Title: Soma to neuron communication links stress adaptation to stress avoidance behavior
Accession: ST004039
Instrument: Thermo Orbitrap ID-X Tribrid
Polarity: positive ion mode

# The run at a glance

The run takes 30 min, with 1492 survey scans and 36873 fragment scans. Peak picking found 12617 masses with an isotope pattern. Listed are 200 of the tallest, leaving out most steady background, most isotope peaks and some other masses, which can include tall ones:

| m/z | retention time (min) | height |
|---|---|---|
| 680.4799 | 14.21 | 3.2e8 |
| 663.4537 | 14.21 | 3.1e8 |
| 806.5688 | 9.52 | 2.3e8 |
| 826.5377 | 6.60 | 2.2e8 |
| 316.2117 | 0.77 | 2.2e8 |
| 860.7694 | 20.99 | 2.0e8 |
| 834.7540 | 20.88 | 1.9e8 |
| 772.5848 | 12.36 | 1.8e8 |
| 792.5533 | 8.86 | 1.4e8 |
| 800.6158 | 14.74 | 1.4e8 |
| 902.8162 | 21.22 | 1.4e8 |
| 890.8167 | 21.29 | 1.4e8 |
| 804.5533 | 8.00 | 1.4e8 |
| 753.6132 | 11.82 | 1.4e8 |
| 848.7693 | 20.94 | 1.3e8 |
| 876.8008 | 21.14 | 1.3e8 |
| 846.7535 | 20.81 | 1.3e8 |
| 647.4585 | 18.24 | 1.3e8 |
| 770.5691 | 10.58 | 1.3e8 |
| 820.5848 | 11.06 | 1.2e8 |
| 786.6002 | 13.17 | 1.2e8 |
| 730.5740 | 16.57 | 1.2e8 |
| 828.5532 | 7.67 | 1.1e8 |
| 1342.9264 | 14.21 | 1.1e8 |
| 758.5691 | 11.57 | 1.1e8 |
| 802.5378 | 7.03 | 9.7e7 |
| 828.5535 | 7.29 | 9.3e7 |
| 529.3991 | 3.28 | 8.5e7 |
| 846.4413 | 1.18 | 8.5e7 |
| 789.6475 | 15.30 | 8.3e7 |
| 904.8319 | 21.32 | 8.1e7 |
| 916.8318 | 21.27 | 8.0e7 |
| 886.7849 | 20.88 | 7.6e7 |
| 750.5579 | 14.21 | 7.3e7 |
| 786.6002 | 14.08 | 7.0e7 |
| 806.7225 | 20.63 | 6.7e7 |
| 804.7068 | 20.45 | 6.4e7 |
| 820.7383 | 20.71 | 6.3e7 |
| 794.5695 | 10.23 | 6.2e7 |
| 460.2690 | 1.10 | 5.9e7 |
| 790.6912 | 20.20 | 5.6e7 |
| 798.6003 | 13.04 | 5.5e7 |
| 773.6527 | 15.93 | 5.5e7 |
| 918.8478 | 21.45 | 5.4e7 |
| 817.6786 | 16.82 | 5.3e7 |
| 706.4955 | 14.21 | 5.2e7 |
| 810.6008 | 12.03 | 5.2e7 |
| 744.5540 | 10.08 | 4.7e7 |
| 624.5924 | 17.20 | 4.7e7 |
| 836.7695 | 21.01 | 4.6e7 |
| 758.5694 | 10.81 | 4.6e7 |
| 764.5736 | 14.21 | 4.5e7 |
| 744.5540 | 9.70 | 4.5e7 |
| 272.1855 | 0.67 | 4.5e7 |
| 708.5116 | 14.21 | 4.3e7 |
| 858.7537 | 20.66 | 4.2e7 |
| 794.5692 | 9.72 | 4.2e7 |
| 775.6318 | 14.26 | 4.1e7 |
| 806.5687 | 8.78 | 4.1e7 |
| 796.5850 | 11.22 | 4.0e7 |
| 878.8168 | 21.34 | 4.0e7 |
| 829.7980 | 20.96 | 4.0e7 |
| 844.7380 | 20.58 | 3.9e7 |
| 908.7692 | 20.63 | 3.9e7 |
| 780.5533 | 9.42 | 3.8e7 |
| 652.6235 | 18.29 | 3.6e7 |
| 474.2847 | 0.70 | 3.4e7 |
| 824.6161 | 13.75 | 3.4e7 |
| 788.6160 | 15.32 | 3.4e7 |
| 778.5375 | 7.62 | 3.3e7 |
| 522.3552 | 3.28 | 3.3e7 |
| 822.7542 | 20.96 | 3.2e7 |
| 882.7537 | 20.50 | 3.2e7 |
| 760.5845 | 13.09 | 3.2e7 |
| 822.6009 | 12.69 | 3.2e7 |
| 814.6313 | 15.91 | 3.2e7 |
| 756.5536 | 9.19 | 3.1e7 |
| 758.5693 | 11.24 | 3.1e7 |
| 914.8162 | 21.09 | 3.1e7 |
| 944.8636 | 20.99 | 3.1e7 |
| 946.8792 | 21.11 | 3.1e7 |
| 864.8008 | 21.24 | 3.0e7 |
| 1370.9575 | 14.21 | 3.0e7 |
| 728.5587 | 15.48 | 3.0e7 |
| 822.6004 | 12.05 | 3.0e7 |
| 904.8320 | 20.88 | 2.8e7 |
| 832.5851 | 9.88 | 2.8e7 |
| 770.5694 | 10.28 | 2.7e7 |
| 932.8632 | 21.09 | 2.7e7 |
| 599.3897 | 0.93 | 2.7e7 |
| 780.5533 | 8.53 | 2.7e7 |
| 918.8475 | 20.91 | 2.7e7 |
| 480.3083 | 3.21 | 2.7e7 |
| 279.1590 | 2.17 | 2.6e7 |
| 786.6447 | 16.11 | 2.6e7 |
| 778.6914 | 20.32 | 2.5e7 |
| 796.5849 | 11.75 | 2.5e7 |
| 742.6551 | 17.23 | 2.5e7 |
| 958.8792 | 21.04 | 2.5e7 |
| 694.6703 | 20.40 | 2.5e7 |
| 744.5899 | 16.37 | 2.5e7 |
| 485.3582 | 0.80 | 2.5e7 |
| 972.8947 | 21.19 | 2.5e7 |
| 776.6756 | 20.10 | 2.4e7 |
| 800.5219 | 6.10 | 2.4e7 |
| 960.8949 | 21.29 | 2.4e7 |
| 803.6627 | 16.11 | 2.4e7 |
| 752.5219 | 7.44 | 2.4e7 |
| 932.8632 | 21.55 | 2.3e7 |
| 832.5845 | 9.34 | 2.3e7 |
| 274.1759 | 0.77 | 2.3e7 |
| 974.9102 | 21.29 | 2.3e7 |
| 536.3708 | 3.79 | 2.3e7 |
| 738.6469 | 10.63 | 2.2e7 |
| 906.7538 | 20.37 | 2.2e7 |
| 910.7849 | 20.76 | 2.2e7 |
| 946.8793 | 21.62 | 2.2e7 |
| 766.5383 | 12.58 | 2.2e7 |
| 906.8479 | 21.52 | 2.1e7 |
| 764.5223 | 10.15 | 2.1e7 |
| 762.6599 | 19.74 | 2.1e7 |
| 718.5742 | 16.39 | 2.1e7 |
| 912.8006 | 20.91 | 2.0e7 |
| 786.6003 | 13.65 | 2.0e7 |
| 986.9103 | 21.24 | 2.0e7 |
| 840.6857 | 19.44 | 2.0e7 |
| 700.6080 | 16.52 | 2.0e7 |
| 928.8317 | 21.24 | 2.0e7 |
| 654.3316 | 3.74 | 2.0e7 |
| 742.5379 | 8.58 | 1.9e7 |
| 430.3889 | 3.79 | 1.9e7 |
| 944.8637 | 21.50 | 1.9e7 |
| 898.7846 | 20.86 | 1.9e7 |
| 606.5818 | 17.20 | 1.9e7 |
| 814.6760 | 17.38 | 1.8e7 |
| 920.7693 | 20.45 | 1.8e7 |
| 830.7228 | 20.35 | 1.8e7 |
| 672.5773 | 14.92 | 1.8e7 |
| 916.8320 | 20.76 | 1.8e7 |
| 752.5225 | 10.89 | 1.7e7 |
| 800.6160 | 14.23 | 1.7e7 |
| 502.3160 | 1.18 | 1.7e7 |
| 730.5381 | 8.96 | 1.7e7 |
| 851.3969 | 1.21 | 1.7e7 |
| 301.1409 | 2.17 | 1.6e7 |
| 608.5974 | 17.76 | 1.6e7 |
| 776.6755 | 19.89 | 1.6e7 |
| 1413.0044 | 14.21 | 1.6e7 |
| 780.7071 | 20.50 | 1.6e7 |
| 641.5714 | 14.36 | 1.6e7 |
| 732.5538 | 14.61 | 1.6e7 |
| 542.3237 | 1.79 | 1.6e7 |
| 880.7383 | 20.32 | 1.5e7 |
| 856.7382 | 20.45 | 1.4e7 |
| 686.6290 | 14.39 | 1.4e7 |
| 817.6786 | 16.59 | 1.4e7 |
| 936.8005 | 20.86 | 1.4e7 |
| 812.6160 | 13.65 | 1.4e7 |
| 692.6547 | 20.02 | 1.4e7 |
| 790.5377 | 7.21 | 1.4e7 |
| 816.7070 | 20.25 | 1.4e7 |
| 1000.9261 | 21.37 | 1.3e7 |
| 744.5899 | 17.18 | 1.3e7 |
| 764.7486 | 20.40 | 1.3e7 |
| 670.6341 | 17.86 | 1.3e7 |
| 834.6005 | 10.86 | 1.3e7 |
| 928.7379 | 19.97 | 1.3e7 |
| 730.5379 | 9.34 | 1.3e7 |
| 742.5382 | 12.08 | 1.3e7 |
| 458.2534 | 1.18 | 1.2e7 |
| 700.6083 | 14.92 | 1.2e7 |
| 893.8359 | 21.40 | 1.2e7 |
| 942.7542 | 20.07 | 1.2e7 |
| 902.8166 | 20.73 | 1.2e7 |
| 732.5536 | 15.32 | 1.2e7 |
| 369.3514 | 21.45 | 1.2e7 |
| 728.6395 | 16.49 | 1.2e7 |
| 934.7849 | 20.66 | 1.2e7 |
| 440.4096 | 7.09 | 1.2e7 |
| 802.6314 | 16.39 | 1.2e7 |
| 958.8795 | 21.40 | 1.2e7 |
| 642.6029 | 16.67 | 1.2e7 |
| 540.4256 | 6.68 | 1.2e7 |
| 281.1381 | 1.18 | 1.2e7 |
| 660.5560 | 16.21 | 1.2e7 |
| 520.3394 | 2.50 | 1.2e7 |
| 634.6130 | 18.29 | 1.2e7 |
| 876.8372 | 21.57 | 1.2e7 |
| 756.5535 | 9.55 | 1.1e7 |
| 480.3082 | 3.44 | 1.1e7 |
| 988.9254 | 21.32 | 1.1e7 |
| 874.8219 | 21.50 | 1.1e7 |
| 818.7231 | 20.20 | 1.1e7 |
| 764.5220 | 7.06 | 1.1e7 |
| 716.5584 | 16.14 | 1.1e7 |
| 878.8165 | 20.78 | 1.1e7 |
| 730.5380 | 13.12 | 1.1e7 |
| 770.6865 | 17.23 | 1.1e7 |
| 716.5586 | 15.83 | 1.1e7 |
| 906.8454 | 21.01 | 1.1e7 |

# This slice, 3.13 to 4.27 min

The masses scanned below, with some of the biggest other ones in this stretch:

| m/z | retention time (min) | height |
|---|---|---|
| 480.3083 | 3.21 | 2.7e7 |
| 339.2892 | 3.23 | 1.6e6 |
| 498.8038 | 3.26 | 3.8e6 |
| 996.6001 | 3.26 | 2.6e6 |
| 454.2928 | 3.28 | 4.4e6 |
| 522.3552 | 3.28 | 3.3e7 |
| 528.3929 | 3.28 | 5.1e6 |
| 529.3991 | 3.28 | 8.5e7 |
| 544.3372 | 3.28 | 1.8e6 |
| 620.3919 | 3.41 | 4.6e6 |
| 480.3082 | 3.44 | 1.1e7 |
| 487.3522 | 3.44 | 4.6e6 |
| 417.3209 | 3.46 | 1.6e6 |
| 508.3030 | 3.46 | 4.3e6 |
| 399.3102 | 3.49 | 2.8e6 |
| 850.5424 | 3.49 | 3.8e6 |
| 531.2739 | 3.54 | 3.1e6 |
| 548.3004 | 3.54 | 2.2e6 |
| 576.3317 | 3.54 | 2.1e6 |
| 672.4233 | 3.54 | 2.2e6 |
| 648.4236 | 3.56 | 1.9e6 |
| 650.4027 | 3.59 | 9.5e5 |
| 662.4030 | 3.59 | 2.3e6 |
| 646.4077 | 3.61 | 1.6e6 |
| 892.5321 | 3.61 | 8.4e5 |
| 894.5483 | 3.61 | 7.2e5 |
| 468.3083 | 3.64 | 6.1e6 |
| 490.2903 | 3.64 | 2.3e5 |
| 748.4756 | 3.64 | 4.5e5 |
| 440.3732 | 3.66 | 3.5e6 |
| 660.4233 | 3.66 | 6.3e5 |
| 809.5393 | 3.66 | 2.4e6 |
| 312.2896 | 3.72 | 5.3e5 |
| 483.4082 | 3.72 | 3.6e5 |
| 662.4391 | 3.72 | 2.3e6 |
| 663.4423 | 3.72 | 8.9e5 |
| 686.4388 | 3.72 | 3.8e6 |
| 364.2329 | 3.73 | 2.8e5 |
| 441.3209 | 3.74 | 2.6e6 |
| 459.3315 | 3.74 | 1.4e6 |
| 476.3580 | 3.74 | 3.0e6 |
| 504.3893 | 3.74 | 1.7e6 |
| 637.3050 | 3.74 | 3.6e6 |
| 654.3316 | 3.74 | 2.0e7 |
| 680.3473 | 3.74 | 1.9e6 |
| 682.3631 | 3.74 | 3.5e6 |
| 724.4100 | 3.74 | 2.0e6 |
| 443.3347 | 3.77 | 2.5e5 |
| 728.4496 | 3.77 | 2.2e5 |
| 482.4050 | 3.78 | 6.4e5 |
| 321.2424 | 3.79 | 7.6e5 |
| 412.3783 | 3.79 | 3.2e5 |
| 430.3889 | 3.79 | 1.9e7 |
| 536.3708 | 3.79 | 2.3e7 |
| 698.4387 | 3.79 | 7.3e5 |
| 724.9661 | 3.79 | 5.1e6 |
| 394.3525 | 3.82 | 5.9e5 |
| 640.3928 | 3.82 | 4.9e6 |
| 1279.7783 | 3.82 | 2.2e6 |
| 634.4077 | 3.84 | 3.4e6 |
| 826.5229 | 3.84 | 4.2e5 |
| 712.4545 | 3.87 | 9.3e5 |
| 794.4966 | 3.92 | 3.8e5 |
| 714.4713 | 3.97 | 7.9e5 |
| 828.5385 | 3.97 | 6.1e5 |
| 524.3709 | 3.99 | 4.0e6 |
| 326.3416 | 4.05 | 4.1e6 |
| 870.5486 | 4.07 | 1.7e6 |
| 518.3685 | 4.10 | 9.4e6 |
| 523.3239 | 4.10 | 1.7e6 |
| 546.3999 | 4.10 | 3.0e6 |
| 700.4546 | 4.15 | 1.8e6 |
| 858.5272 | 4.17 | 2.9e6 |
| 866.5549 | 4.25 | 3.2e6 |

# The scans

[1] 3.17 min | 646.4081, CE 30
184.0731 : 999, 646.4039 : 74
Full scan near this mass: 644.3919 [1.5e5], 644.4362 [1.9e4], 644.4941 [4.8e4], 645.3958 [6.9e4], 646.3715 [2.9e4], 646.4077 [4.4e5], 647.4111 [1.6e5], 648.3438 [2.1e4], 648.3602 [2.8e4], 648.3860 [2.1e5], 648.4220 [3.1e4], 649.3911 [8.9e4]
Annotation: Best ion formula, uncertain: C33H61NO9P+.
Assigned peaks: m/z 184.0731 C5H15NO4P+; m/z 646.4039 C33H61NO9P+ precursor

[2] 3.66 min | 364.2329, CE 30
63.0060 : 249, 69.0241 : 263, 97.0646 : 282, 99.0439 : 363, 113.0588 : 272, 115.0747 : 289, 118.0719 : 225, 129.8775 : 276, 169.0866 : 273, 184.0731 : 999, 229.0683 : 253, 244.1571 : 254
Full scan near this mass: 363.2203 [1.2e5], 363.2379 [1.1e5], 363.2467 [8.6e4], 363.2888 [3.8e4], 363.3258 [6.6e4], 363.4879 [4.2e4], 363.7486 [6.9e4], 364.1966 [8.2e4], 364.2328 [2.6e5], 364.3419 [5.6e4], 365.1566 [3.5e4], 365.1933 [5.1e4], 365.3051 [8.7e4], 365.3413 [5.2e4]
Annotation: By mass alone: 99.0439 C5H7O2+, 97.0646 C6H9O+. The spectrum may be mixed.

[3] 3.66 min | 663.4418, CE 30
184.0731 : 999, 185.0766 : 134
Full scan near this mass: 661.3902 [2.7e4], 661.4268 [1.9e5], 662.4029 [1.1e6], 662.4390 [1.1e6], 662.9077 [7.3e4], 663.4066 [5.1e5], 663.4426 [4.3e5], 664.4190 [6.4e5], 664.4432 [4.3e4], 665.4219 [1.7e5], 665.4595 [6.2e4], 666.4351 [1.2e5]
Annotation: A weak lead: PS O-28:2, C34H64NO9P, [M+H]+. What was isolated is the M+1 isotope of that ion. Estimated probability 0.69. The spectrum may be mixed.

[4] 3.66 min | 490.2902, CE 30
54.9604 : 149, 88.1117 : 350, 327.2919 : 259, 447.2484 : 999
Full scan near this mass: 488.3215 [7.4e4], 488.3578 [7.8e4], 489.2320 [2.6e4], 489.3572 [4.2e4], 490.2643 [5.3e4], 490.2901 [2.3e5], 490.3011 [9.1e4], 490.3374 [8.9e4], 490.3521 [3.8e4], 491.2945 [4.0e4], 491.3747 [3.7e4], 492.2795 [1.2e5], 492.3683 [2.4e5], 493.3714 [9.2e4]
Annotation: Likely the lipid LPE 17:0 (C22H46NO7P, [M+Na]+). Estimated probability 0.71. The spectrum may be mixed.
Assigned peaks: m/z 88.1117 C5H14N+; m/z 447.2484 C20H41NaO7P+ (C2H5N lost)

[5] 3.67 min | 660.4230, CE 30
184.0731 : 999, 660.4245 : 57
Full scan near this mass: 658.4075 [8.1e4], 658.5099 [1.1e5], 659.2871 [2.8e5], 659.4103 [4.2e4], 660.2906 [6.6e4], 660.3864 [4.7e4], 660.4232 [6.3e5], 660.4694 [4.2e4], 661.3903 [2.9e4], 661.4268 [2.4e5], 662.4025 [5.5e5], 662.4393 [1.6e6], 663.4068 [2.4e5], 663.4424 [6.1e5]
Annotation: A weak lead: PS 28:1, C34H64NO10P, [M+H-H2O]+. A better scan would help confirm this. Estimated probability 0.65.
Assigned peaks: m/z 184.0731 C5H15NO4P+; m/z 660.4245 C34H63NO9P+ precursor

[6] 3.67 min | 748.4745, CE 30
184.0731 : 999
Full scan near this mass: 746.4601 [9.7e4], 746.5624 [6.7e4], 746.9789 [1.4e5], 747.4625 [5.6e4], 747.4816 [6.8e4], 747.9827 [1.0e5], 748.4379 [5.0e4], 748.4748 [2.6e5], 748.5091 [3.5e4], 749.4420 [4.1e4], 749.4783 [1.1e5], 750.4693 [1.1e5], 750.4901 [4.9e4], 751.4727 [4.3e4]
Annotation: A weak lead: PC 30:3;O3, C38H70NO11P, [M+H]+. Estimated probability 0.59.
Assigned peaks: m/z 184.0731 C5H15NO4P+

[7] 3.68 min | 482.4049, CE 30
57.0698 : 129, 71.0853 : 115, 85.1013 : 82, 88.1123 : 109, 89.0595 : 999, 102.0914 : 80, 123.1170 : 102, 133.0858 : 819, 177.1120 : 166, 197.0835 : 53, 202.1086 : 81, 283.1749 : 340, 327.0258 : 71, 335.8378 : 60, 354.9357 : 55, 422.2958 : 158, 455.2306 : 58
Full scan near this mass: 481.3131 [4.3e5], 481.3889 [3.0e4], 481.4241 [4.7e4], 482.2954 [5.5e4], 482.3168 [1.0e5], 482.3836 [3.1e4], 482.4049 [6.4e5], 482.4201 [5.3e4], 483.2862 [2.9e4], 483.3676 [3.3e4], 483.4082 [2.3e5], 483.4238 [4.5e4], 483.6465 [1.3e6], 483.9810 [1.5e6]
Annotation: C25H56NO7+; most likely C25H52O7 as [M+NH4]+. No structure assigned. Estimated probability 0.90. Likely class: Organooxygen compounds.
Assigned peaks: m/z 57.0698 C4H9+; m/z 71.0853 C5H11+; m/z 85.1013 C6H13+; m/z 123.1170 C9H15+; m/z 283.1749 C12H27O7+
Possible structures for C25H52O7 [M+NH4]+ (probability): CCCCCCCCCCCCCOCCOCCOCCOCCOCCOCCO (0.28); CCCCCCCCCCCC(C)OCCOCCOCCOCCOCCOCCO (in silico) (0.06); none of these (0.66)

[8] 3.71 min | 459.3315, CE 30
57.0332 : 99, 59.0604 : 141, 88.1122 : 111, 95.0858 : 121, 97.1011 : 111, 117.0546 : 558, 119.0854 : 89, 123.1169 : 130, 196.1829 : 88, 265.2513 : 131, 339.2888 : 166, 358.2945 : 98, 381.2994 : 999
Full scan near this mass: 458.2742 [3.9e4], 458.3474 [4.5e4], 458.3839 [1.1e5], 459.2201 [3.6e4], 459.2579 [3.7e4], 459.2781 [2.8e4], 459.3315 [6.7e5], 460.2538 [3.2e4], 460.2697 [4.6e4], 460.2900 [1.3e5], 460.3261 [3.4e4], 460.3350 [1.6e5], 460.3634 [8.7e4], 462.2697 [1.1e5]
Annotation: C25H47O7+; most likely C25H46O7 as [M+H]+. No structure assigned. Estimated probability 0.95.
Assigned peaks: m/z 57.0332 C3H5O+; m/z 95.0858 C7H11+; m/z 97.1011 C7H13+; m/z 117.0546 C5H9O3+; m/z 119.0854 C9H11+; m/z 123.1169 C9H15+; m/z 265.2513 C18H33O+; m/z 339.2888 C21H39O3+; m/z 381.2994 C23H41O4+ (C2H6O3 lost)
Possible structures for C25H46O7 [M+H]+ (probability): CCCCCCCCCCCCCCCC(CC(=O)OC(CO)COC(C)=O)OC(C)=O (0.09); none of these (0.91)

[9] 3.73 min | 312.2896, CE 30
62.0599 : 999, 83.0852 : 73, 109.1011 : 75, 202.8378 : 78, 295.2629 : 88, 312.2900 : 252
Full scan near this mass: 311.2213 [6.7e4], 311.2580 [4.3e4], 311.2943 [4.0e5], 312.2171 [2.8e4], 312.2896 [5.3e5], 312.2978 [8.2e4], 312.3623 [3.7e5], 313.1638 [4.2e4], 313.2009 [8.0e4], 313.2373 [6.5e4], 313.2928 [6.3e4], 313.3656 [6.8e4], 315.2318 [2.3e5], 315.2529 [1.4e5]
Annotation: [M+H]+ of NAE 17:1, C19H37NO2 (rule-based lipid annotation).
Assigned peaks: m/z 62.0599 C2H8NO+; m/z 83.0852 C6H11+; m/z 109.1011 C8H13+; m/z 295.2629 C19H35O2+ (NH3 lost); m/z 312.2900 C19H38NO2+ precursor

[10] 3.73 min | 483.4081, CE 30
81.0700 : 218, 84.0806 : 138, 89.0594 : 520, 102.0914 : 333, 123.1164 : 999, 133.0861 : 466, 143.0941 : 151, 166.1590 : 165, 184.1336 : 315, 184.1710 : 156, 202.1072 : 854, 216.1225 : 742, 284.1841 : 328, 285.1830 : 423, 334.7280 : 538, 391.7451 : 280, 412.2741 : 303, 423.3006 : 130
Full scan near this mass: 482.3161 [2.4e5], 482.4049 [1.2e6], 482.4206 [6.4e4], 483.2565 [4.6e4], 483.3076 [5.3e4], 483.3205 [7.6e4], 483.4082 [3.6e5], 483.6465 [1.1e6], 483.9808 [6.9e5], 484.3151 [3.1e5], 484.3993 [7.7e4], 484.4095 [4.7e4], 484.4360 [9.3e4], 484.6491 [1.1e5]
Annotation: The ion is C25H56NO7+. Estimated probability 0.97. Likely class: Organooxygen compounds. What was isolated is the M+1 isotope of that ion. The spectrum may be mixed.

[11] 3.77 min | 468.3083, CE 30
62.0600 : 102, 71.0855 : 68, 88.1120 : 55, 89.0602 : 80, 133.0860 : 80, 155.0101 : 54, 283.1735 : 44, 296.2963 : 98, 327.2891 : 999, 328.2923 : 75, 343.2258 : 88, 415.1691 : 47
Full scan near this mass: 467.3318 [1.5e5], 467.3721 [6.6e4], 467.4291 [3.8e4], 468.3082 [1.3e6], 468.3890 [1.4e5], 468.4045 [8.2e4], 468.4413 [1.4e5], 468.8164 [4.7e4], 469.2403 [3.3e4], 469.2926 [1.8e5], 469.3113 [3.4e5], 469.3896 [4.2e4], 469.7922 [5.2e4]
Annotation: Fragments are those of a lysophosphatidylethanolamine. Mass fits LPE 17:0, C22H46NO7P, as [M+H]+. The spectrum gives chain length, not branching or attachment site.
Assigned peaks: m/z 62.0600 C2H8NO+; m/z 71.0855 C5H11+; m/z 88.1120 C5H14N+; m/z 89.0602 C4H9O2+; m/z 133.0860 C6H13O3+; m/z 155.0101 C3H8O5P+; m/z 327.2891 C20H39O3+

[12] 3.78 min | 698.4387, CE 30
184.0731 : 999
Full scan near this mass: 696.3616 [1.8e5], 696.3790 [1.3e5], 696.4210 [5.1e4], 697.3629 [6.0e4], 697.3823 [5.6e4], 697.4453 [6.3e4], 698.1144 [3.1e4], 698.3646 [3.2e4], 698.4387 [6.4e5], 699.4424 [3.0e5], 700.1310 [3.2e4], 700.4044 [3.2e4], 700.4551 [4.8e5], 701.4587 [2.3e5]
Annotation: The ion is C35H66NNaO9P+. Estimated probability 0.90. Likely class: Glycerophospholipids. Another ion of the same compound would help confirm this.

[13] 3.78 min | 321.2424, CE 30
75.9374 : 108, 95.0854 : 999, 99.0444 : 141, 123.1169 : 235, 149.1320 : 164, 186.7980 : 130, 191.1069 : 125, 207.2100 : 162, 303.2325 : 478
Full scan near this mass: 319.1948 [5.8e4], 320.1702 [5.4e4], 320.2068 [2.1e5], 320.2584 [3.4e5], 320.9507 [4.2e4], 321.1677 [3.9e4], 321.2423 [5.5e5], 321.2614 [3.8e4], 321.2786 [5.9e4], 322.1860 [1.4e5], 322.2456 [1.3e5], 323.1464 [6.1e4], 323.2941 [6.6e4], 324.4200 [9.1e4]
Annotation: The ion is C20H33O3+. Estimated probability 1.00.
Assigned peaks: m/z 95.0854 C7H11+; m/z 99.0444 C5H7O2+; m/z 123.1169 C9H15+; m/z 149.1320 C11H17+; m/z 191.1069 C12H15O2+; m/z 207.2100 C15H27+

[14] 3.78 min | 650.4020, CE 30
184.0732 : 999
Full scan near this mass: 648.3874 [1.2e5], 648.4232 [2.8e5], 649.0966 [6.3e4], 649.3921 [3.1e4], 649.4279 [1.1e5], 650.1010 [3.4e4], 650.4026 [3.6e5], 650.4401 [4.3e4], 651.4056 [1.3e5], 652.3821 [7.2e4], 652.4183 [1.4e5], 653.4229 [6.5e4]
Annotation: [M]+ of PC 24:2;O2, C32H61NO10P. Estimated probability 0.90.
Assigned peaks: m/z 184.0732 C5H15NO4P+

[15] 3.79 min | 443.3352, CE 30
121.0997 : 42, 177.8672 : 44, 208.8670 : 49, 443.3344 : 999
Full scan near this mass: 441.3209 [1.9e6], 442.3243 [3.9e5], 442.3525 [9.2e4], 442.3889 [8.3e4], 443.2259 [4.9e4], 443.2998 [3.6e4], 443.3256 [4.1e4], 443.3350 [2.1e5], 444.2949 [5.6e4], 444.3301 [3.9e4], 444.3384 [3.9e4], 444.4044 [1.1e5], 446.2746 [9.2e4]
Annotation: Best ion formula, uncertain: C23H48NaO6+. Another ion of the same compound would help confirm this.

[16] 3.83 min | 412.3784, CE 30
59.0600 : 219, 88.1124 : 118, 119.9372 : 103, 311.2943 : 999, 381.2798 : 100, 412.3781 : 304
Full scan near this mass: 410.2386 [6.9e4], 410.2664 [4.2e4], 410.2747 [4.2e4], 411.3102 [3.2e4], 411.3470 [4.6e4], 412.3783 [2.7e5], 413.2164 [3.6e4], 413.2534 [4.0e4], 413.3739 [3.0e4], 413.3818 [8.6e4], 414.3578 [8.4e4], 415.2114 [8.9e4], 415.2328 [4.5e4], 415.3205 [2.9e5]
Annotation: The ion is C25H50NO3+. Estimated probability 0.96.
Assigned peaks: m/z 88.1124 C5H14N+; m/z 311.2943 C20H39O2+; m/z 412.3781 C25H50NO3+ precursor
Possible structures for C25H50NO3 [M]+ (probability): 2-(4-methylmorpholin-4-ium-4-yl)ethyl octadecanoate, CCCCCCCCCCCCCCCCCC(=O)OCC[N+]1(C)CCOCC1 (0.16); none of these (0.84)

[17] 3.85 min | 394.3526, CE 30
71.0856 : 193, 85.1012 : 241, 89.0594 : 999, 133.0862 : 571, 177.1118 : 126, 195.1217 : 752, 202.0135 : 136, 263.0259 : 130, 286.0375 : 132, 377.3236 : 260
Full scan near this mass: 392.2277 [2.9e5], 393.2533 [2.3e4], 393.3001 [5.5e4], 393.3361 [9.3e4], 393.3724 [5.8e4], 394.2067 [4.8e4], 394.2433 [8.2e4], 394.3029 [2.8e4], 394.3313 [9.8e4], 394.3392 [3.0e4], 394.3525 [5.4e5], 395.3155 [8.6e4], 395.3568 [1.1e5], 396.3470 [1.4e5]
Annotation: C21H48NO5+; most likely C21H44O5 as [M+NH4]+. No structure assigned. Estimated probability 0.95. Likely class: Organooxygen compounds.
Assigned peaks: m/z 71.0856 C5H11+; m/z 85.1012 C6H13+; m/z 195.1217 C8H19O5+

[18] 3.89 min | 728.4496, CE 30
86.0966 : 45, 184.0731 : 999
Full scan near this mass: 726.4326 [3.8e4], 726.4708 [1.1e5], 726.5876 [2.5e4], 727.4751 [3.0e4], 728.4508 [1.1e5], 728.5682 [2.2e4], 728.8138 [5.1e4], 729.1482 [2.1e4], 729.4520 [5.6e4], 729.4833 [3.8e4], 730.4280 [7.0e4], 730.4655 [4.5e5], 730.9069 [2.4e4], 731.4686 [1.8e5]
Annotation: The ion is C36H68NNaO10P+. Estimated probability 0.92. Likely class: Glycerophospholipids. Another ion of the same compound would help confirm this.
Assigned peaks: m/z 86.0966 C5H12N+

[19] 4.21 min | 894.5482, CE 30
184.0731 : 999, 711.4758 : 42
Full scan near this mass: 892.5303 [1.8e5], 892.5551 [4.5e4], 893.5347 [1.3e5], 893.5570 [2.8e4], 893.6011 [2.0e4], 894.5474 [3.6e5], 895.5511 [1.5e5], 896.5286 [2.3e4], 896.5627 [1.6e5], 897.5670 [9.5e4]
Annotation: Best ion formula, uncertain: C48H81NO12P+. A better scan would help confirm this. Estimated probability 0.70.
Assigned peaks: m/z 184.0731 C5H15NO4P+

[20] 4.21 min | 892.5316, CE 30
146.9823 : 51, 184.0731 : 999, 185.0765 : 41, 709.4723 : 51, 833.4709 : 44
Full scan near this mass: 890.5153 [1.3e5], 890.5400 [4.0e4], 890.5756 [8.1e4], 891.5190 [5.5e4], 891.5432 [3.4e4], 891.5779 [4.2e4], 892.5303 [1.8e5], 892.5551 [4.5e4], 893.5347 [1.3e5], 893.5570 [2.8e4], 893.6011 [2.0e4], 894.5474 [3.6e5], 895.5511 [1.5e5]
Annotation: Best ion formula, uncertain: C46H80NNaO12P+. Another ion of the same compound would help confirm this. Estimated probability 0.80.
Assigned peaks: m/z 146.9823 C2H5NaO4P+

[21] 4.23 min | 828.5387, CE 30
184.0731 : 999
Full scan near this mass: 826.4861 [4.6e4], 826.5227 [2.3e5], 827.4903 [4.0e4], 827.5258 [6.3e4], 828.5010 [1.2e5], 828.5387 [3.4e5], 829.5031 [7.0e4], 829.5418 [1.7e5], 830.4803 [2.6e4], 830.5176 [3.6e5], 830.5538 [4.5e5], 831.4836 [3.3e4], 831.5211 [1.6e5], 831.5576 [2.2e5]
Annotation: [M+H]+ of C44H78NO11P; a weak lead is CCCCCC=CCC1C(=CC2OC2CCCC(=O)OC(COC(=O)CCCCCCCCCCCCCCC)COP(=O)([O-])OCC[N+](C)(C)C)C(=O)CC1O or something close to it. Estimated probability 0.50. Likely class: Glycerophospholipids.
Assigned peaks: m/z 184.0731 C5H15NO4P+
Possible structures for C44H78NO11P [M+H]+ (probability): CCCCCC=CCC1C(=CC2OC2CCCC(=O)OC(COC(=O)CCCCCCCCCCCCCCC)COP(=O)([O-])OCC[N+](C)(C)C)C(=O)CC1O (0.41); CCCCCCC=CCCCCCCCC(=O)OCC(COP(=O)([O-])OCC[N+](C)(C)C)OC(=O)CCCC=CCC1C(=O)CC(O)C1C=CC(O)CCCCC (0.03); none of these (0.56)

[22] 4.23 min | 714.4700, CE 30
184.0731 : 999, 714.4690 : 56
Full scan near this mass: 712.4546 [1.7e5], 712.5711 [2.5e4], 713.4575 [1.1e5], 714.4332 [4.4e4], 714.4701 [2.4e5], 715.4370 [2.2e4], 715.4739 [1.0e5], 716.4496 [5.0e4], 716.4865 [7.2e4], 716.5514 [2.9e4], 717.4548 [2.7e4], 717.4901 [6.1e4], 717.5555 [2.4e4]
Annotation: Likely the lipid PS 32:2 (C38H70NO10P, [M+H-H2O]+). A better scan would help confirm this. Estimated probability 0.70.
Assigned peaks: m/z 184.0731 C5H15NO4P+; m/z 714.4690 C38H69NO9P+ precursor

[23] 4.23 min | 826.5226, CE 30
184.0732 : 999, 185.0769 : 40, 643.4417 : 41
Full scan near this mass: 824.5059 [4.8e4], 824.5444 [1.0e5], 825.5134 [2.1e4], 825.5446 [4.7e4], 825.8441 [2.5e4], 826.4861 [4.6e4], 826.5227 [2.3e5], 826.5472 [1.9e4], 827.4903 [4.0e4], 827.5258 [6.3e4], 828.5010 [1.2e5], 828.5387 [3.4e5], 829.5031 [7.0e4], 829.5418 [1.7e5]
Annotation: Best ion formula, uncertain: C44H77NO11P+. Estimated probability 0.57.
Assigned peaks: m/z 184.0732 C5H15NO4P+

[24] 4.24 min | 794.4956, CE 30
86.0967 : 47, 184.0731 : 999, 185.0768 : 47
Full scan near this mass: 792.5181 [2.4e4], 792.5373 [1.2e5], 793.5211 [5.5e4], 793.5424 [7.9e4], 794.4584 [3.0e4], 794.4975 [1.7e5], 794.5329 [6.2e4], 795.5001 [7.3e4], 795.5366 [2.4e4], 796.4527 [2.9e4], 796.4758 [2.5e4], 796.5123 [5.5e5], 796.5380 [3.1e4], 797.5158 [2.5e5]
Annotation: Best ion formula, uncertain: C41H74NNaO10P+. Estimated probability 0.89. Likely class: Glycerophospholipids. Another ion of the same compound would help confirm this.
Assigned peaks: m/z 86.0967 C5H12N+

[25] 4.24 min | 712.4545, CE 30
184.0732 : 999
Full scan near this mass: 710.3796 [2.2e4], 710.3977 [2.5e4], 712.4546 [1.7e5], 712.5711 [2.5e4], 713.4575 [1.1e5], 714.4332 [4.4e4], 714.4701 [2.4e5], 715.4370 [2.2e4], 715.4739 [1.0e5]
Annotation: A weak lead: PS O-32:5, C38H66NO9P, [M+H]+. A better scan would help confirm this. Estimated probability 0.59.
Assigned peaks: m/z 184.0732 C5H15NO4P+

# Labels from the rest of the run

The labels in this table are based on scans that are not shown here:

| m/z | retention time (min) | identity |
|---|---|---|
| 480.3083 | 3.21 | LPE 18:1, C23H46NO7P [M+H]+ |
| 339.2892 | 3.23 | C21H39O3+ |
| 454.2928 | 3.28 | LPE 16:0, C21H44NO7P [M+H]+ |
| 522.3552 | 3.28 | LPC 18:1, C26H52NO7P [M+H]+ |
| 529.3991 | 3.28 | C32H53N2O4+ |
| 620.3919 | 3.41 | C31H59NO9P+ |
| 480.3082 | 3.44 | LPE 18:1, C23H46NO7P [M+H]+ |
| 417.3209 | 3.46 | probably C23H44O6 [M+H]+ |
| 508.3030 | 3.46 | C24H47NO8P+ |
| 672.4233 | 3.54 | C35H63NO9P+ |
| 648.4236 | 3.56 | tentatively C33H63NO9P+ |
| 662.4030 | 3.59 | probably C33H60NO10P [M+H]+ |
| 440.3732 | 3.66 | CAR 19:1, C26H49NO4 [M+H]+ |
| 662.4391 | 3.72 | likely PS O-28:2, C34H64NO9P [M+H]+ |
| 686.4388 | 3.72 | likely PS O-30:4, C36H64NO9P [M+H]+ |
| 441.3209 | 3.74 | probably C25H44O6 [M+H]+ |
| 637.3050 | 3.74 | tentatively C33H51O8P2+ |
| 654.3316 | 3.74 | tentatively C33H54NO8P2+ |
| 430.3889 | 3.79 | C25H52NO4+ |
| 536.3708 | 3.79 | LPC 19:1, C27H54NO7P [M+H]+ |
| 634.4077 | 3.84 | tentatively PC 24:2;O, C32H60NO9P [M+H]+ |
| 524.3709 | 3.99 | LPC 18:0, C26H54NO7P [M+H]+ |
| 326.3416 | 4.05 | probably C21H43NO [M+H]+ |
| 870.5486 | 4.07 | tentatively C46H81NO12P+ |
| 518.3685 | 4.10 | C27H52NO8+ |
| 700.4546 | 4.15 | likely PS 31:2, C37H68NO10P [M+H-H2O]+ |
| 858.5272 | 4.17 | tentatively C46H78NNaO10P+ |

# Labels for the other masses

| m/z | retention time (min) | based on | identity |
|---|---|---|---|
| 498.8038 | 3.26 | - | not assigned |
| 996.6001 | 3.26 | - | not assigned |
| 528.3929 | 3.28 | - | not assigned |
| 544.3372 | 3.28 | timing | probably [M+Na]+ of the molecule that gives 522.3552 (LPC 18:1) |
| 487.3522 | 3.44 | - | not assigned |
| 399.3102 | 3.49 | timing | probably [M+H-H2O]+ of the molecule that gives 417.3209 (C23H44O6) |
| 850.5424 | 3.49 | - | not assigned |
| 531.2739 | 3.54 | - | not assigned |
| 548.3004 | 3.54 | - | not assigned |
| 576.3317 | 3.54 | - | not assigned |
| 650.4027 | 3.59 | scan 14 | PC 24:2;O2, C32H61NO10P [M]+ |
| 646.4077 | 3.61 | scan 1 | tentatively C33H61NO9P+ |
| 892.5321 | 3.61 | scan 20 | tentatively C46H80NNaO12P+ |
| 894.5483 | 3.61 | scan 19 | tentatively C48H81NO12P+ |
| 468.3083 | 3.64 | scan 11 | LPE 17:0, C22H46NO7P [M+H]+ |
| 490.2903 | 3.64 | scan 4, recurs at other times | likely LPE 17:0, C22H46NO7P [M+Na]+ (the spectrum may be mixed) (perhaps background, or a peak's tail) |
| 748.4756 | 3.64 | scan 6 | tentatively PC 30:3;O3, C38H70NO11P [M+H]+ |
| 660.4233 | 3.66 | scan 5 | tentatively PS 28:1, C34H64NO10P [M+H-H2O]+ |
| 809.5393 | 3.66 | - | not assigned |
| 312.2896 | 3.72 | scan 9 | NAE 17:1, C19H37NO2 [M+H]+ |
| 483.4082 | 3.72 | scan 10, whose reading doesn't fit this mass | not assigned |
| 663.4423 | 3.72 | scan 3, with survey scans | probably an isotope peak of 662.4391 |
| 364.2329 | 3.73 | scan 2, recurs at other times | not assigned (perhaps background, or a peak's tail) |
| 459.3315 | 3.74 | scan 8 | probably C25H46O7 [M+H]+ |
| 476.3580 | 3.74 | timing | probably [M+NH4]+ of the molecule that gives 459.3315 (C25H46O7) |
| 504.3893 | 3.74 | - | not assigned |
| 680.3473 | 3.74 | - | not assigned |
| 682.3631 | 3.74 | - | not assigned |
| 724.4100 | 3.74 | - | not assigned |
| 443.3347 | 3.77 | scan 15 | tentatively C23H48NaO6+ |
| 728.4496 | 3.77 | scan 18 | probably C36H68NNaO10P+ |
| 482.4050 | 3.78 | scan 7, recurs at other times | probably C25H52O7 [M+NH4]+ (perhaps background, or a peak's tail) |
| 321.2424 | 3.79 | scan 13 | C20H33O3+ |
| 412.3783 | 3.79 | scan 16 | C25H50NO3+ |
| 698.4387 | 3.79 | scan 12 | probably C35H66NNaO9P+ |
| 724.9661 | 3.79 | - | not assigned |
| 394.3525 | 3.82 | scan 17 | probably C21H44O5 [M+NH4]+ |
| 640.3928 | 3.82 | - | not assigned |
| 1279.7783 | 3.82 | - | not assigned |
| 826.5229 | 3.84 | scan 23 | tentatively C44H77NO11P+ |
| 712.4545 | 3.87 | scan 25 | tentatively PS O-32:5, C38H66NO9P [M+H]+ |
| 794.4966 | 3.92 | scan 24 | tentatively C41H74NNaO10P+ |
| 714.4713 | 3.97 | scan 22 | likely PS 32:2, C38H70NO10P [M+H-H2O]+ |
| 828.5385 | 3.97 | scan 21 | tentatively CCCCCC=CCC1C(=CC2OC2CCCC(=O)OC(COC(=O)CCCCCCCCCCCCCCC)COP(=O)([O-])OCC[N+](C)(C)C)C(=O)CC1O or an isomer, C44H78NO11P [M+H]+ |
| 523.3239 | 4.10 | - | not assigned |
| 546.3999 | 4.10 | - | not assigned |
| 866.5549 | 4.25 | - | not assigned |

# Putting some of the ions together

- At 3.28 min, 2 masses probably come from one molecule, LPC 18:1 (C26H52NO7P): 522.3552 [M+H]+ and 544.3372 [M+Na]+.
- At 3.46 min, 2 masses probably come from one molecule, C23H44O6: 417.3209 [M+H]+ and 399.3102 [M+H-H2O]+.
- At 3.74 min, 2 masses probably come from one molecule, C25H46O7: 459.3315 [M+H]+ and 476.3580 [M+NH4]+.